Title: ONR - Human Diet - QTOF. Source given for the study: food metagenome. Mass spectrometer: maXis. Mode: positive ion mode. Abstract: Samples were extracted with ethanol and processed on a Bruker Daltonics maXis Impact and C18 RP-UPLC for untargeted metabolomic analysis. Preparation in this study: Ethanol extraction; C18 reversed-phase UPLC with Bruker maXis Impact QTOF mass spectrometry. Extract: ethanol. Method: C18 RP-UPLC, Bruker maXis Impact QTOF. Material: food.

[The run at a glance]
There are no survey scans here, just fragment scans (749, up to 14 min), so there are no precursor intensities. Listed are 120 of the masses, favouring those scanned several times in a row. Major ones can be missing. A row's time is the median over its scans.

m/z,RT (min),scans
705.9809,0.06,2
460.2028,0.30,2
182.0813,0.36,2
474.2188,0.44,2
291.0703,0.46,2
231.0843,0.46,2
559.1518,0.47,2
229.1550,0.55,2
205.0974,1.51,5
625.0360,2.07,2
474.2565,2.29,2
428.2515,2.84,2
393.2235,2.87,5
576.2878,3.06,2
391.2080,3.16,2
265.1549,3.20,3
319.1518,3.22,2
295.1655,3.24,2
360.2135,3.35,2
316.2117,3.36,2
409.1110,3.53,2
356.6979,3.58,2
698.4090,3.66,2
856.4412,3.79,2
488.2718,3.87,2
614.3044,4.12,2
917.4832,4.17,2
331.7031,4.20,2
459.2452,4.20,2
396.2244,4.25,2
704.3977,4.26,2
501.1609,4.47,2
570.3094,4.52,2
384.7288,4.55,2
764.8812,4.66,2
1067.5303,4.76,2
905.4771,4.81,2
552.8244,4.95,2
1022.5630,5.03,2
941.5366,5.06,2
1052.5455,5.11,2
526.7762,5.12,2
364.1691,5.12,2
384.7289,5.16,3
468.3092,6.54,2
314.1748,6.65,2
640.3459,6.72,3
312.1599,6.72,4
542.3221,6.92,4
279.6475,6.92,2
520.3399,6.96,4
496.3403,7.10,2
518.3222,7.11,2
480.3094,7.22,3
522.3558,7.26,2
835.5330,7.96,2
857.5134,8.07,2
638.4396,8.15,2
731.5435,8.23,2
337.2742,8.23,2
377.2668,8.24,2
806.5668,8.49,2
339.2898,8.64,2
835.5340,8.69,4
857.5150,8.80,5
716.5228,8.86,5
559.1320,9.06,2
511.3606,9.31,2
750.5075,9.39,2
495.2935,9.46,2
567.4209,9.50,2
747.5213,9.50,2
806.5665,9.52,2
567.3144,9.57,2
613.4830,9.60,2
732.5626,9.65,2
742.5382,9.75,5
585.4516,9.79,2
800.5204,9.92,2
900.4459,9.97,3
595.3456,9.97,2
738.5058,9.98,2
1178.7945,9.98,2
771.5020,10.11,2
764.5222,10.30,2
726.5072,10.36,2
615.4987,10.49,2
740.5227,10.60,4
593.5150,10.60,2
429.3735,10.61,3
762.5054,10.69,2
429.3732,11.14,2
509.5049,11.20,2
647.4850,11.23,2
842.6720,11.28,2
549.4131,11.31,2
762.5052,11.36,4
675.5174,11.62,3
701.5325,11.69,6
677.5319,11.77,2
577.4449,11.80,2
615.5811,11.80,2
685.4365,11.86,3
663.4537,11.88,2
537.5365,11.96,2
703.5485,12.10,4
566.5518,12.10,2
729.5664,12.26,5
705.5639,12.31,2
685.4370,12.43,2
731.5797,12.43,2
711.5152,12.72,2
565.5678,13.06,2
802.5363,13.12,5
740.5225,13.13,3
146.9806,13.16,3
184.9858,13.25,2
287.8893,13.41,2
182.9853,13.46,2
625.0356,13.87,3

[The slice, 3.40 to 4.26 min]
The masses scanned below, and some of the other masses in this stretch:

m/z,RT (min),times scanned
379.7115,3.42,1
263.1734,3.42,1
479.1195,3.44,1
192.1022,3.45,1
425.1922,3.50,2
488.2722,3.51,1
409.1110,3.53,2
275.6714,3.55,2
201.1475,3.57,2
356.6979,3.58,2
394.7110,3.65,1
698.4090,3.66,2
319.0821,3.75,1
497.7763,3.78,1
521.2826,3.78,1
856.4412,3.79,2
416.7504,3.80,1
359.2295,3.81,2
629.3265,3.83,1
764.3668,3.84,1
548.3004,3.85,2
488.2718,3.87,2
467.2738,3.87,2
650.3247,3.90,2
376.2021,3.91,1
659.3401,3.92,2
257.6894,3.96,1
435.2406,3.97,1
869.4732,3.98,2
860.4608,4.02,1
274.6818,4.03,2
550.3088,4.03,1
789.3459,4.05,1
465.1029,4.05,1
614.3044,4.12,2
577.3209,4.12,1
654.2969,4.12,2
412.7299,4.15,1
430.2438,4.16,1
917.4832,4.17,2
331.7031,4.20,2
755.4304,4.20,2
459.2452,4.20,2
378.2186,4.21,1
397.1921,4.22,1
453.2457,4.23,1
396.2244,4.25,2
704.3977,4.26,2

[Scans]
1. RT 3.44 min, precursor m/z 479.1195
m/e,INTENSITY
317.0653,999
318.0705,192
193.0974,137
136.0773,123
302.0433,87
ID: Best ion formula, uncertain: C22H23O12+. The call may need more than this one scan.

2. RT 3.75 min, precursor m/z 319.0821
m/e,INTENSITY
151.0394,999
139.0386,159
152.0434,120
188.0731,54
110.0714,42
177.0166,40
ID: Ion C16H15O7+, likely [M+H]+ of C16H14O7; structure open.
Chance of each structure for C16H14O7 [M+H]+: Lecanoric Acid, Cc1cc(OC(=O)c2c(C)cc(O)cc2O)cc(O)c1C(=O)O (10%) | none of these (90%)

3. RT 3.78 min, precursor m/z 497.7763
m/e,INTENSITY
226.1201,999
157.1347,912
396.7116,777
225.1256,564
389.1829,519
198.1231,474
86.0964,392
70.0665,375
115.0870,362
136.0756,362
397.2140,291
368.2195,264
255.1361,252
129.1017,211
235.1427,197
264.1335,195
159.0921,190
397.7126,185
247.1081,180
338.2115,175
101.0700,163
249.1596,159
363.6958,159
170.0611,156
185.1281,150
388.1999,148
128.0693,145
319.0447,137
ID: Small ions: 159.0921 C10H11N2+, 136.0756 C8H10NO+, 115.0870 C5H11N2O+, 86.0964 C5H12N+. Often a marker: 159.0921 (tryptophan immonium), 136.0756 (tyrosine immonium), 86.0964 (leucine or isoleucine immonium); isomers are possible.

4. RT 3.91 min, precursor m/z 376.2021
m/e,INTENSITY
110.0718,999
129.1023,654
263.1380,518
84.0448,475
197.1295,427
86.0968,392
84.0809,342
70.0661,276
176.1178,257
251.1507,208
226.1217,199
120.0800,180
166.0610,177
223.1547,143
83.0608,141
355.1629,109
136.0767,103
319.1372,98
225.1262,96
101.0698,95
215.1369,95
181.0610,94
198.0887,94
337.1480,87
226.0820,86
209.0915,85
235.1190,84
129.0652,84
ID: Small ions: 129.1023 C6H13N2O+, 110.0718 C5H8N3+, 86.0968 C5H12N+, 84.0809 C5H10N+, 84.0448 C4H6NO+. Often a marker: 110.0718 (histidine immonium), 86.0968 (leucine or isoleucine immonium), 84.0809 (lysine or pipecolate immonium); isomers are possible.

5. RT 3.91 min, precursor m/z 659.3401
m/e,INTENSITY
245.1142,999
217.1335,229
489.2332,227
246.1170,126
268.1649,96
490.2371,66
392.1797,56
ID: Likely CC(NC(=O)C(N)C(C)C)C(=O)N1CCCC1C(=O)NC(Cc1ccccc1)C(=O)N1CCCC1C(=O)NC(CCC(=O)O)C(=O)O or a close isomer (C32H46N6O9, [M+H]+).

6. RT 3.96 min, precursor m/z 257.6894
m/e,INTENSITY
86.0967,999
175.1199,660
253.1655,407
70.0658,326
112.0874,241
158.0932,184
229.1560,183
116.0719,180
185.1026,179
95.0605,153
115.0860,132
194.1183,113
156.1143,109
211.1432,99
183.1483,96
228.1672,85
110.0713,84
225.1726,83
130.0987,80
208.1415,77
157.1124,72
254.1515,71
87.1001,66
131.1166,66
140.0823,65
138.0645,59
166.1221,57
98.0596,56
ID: Unknown.

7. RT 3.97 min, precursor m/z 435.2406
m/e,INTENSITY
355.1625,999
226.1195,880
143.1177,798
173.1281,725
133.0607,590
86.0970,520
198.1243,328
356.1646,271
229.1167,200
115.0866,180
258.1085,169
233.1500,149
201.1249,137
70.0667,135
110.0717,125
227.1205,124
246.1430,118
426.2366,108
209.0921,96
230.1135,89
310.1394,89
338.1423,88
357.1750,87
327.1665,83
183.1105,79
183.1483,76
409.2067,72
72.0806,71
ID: Small ions: 143.1177 C7H15N2O+, 115.0866 C5H11N2O+, 110.0717 C5H8N3+, 86.0970 C5H12N+, 72.0806 C4H10N+. Often a marker: 86.0970 (leucine or isoleucine immonium); isomers are possible.

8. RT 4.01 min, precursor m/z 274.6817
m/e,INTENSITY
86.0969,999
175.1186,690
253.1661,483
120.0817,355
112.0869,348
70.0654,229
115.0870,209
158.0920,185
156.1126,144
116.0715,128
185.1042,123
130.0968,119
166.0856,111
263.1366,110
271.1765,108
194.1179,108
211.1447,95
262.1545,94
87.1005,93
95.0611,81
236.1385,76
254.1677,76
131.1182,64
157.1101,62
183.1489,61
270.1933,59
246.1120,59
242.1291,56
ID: Small ions: 70.0654 C4H8N+. Often a marker: 70.0654 (proline immonium); isomers are possible.

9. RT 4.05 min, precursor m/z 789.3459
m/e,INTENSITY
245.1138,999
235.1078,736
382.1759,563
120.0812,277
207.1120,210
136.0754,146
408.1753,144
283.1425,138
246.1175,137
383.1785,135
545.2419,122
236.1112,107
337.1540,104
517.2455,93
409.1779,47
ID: Likely CC(N)C(=O)NC(Cc1ccc(O)cc1)C(=O)NC(Cc1ccccc1)C(=O)NC(Cc1ccc(O)cc1)C(=O)N1CCCC1C(=O)NC(CCC(=O)O)C(=O)O or a close isomer (C40H48N6O11, [M+H]+).

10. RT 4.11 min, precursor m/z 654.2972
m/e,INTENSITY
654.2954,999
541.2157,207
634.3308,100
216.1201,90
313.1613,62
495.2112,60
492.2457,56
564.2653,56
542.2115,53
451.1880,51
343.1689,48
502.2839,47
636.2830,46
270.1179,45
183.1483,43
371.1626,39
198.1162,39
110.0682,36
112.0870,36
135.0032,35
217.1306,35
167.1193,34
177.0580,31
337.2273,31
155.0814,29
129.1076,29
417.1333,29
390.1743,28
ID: Best ion formula, uncertain: C27H45N5NaO12+. This ion alone may not settle the call.

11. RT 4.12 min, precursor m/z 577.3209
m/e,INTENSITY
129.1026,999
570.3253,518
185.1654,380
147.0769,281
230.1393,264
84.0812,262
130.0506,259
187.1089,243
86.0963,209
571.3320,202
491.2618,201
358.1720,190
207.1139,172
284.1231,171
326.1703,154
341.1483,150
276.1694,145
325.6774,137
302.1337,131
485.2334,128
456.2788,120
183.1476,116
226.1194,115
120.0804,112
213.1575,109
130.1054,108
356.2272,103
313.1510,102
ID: Small ions: 147.0769 C5H11N2O3+, 130.0506 C5H8NO3+, 129.1026 C6H13N2O+, 86.0963 C5H12N+, 84.0812 C5H10N+. Often a marker: 86.0963 (leucine or isoleucine immonium), 84.0812 (lysine or pipecolate immonium); isomers are possible.

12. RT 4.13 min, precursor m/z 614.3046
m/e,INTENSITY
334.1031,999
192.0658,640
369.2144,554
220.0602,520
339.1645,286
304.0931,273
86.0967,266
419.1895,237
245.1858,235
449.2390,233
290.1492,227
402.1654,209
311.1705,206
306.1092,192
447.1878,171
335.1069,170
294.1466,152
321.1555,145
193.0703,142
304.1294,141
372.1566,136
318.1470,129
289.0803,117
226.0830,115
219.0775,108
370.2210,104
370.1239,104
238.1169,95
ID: Best ion formula, uncertain: C27H44N5O11+. This ion alone may not settle the call.

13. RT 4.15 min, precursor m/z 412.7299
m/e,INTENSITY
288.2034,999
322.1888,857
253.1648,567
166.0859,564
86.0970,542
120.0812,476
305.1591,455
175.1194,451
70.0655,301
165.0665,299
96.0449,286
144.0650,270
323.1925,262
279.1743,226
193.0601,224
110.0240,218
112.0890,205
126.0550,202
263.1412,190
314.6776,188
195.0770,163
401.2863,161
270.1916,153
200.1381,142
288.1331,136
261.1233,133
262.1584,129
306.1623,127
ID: Small ions: 120.0812 C8H10N+, 110.0240 C5H4NO2+, 96.0449 C5H6NO+, 86.0970 C5H12N+, 70.0655 C4H8N+. Often a marker: 120.0812 (phenylalanine immonium), 86.0970 (leucine or isoleucine immonium), 70.0655 (proline immonium); isomers are possible.

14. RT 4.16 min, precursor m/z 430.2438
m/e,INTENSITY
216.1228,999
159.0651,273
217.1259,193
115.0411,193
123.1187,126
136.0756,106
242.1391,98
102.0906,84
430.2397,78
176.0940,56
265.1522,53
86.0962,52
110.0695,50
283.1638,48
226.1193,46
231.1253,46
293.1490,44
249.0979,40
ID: [M+H]+ of C21H35NO8, probably COC(=O)CCC(=O)OCCN1C(C)(C)CC(OC(=O)CCC(=O)OC)CC1(C)C.
Chance of each structure for C21H35NO8 [M+H]+: COC(=O)CCC(=O)OCCN1C(C)(C)CC(OC(=O)CCC(=O)OC)CC1(C)C (75%) | none of these (25%)

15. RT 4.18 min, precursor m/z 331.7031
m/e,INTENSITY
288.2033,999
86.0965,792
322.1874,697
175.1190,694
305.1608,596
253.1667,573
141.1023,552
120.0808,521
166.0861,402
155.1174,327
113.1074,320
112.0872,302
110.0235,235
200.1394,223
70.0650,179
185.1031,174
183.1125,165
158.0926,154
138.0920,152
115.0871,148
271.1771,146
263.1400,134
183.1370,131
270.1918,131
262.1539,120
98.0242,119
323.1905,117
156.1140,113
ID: Small ions: 120.0808 C8H10N+, 113.1074 C6H13N2+, 112.0872 C5H10N3+, 110.0235 C5H4NO2+, 86.0965 C5H12N+. Often a marker: 120.0808 (phenylalanine immonium), 86.0965 (leucine or isoleucine immonium); isomers are possible.

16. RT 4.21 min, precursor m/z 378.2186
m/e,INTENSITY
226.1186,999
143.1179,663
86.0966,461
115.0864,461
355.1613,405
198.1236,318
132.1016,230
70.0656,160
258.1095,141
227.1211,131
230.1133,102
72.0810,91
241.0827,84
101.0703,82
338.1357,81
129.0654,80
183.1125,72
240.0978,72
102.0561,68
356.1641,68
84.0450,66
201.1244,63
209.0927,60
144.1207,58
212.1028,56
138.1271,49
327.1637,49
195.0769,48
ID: Small ions: 143.1179 C7H15N2O+, 115.0864 C5H11N2O+, 86.0966 C5H12N+, 72.0810 C4H10N+, 70.0656 C4H8N+. Often a marker: 86.0966 (leucine or isoleucine immonium), 70.0656 (proline immonium); isomers are possible.

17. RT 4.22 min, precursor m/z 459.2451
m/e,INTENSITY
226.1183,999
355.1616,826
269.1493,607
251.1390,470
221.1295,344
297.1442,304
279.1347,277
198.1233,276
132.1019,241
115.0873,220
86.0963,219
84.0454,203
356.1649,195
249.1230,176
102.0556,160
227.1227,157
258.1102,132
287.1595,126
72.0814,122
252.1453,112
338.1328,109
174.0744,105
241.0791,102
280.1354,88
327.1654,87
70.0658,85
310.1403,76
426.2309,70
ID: Tentative formulas, best first: C20H35N4O8+, score 0.17. Small ions: 132.1019 C6H14NO2+, 115.0873 C5H11N2O+, 102.0556 C4H8NO2+, 86.0963 C5H12N+, 72.0814 C4H10N+. Often a marker: 86.0963 (leucine or isoleucine immonium); isomers are possible.

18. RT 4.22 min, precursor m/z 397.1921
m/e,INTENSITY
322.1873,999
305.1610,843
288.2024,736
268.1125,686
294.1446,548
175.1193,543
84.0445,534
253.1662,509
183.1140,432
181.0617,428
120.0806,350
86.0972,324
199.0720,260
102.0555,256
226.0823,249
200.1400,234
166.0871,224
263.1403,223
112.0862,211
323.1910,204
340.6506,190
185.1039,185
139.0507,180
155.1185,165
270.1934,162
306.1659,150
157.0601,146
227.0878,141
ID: Small ions: 155.1185 C8H15N2O+, 139.0507 C6H7N2O2+, 120.0806 C8H10N+, 102.0555 C4H8NO2+, 84.0445 C4H6NO+. Often a marker: 120.0806 (phenylalanine immonium), 84.0445 (glutamate or glutamine fragment); isomers are possible.

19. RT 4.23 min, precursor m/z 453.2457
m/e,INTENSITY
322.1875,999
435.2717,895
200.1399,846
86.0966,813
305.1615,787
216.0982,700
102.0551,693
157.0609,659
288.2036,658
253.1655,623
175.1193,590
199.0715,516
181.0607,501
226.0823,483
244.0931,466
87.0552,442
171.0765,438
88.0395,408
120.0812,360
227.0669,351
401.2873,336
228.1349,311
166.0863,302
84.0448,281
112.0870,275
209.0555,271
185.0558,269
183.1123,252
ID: Small ions: 171.0765 C7H11N2O3+, 157.0609 C6H9N2O3+, 102.0551 C4H8NO2+, 87.0552 C3H7N2O+, 86.0966 C5H12N+. Often a marker: 86.0966 (leucine or isoleucine immonium); isomers are possible.

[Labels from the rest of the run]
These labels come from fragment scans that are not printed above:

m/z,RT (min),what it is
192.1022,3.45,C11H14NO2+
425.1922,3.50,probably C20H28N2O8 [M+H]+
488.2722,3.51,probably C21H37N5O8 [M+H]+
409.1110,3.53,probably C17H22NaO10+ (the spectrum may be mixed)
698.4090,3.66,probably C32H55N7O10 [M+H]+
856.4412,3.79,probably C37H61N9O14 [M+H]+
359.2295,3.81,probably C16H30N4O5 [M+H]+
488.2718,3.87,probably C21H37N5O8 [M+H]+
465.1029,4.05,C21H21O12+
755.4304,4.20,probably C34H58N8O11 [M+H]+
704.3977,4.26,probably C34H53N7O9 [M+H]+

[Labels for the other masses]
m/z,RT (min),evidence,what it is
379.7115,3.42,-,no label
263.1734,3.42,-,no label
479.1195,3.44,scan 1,tentatively C22H23O12+
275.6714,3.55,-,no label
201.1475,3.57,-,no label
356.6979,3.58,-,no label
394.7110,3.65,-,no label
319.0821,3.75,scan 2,probably C16H14O7 [M+H]+
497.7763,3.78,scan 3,no label
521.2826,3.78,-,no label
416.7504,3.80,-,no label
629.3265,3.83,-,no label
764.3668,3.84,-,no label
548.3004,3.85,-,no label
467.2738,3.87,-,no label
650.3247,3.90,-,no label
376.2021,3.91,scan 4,no label
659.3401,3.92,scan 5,"likely CC(NC(=O)C(N)C(C)C)C(=O)N1CCCC1C(=O)NC(Cc1ccccc1)C(=O)N1CCCC1C(=O)NC(CCC(=O)O)C(=O)O or an isomer, C32H46N6O9 [M+H]+"
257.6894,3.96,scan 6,no label
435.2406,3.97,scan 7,no label
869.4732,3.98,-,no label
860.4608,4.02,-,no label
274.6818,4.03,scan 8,no label
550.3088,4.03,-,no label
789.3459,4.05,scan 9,"likely CC(N)C(=O)NC(Cc1ccc(O)cc1)C(=O)NC(Cc1ccccc1)C(=O)NC(Cc1ccc(O)cc1)C(=O)N1CCCC1C(=O)NC(CCC(=O)O)C(=O)O or an isomer, C40H48N6O11 [M+H]+"
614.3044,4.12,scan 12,tentatively C27H44N5O11+
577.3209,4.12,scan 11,no label
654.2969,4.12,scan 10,tentatively C27H45N5NaO12+
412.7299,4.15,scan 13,no label
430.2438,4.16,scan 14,"likely COC(=O)CCC(=O)OCCN1C(C)(C)CC(OC(=O)CCC(=O)OC)CC1(C)C, C21H35NO8 [M+H]+, usually a lab contaminant"
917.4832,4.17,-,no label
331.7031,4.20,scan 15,no label
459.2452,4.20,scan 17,no label
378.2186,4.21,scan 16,no label
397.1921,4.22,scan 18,no label
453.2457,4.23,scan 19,no label
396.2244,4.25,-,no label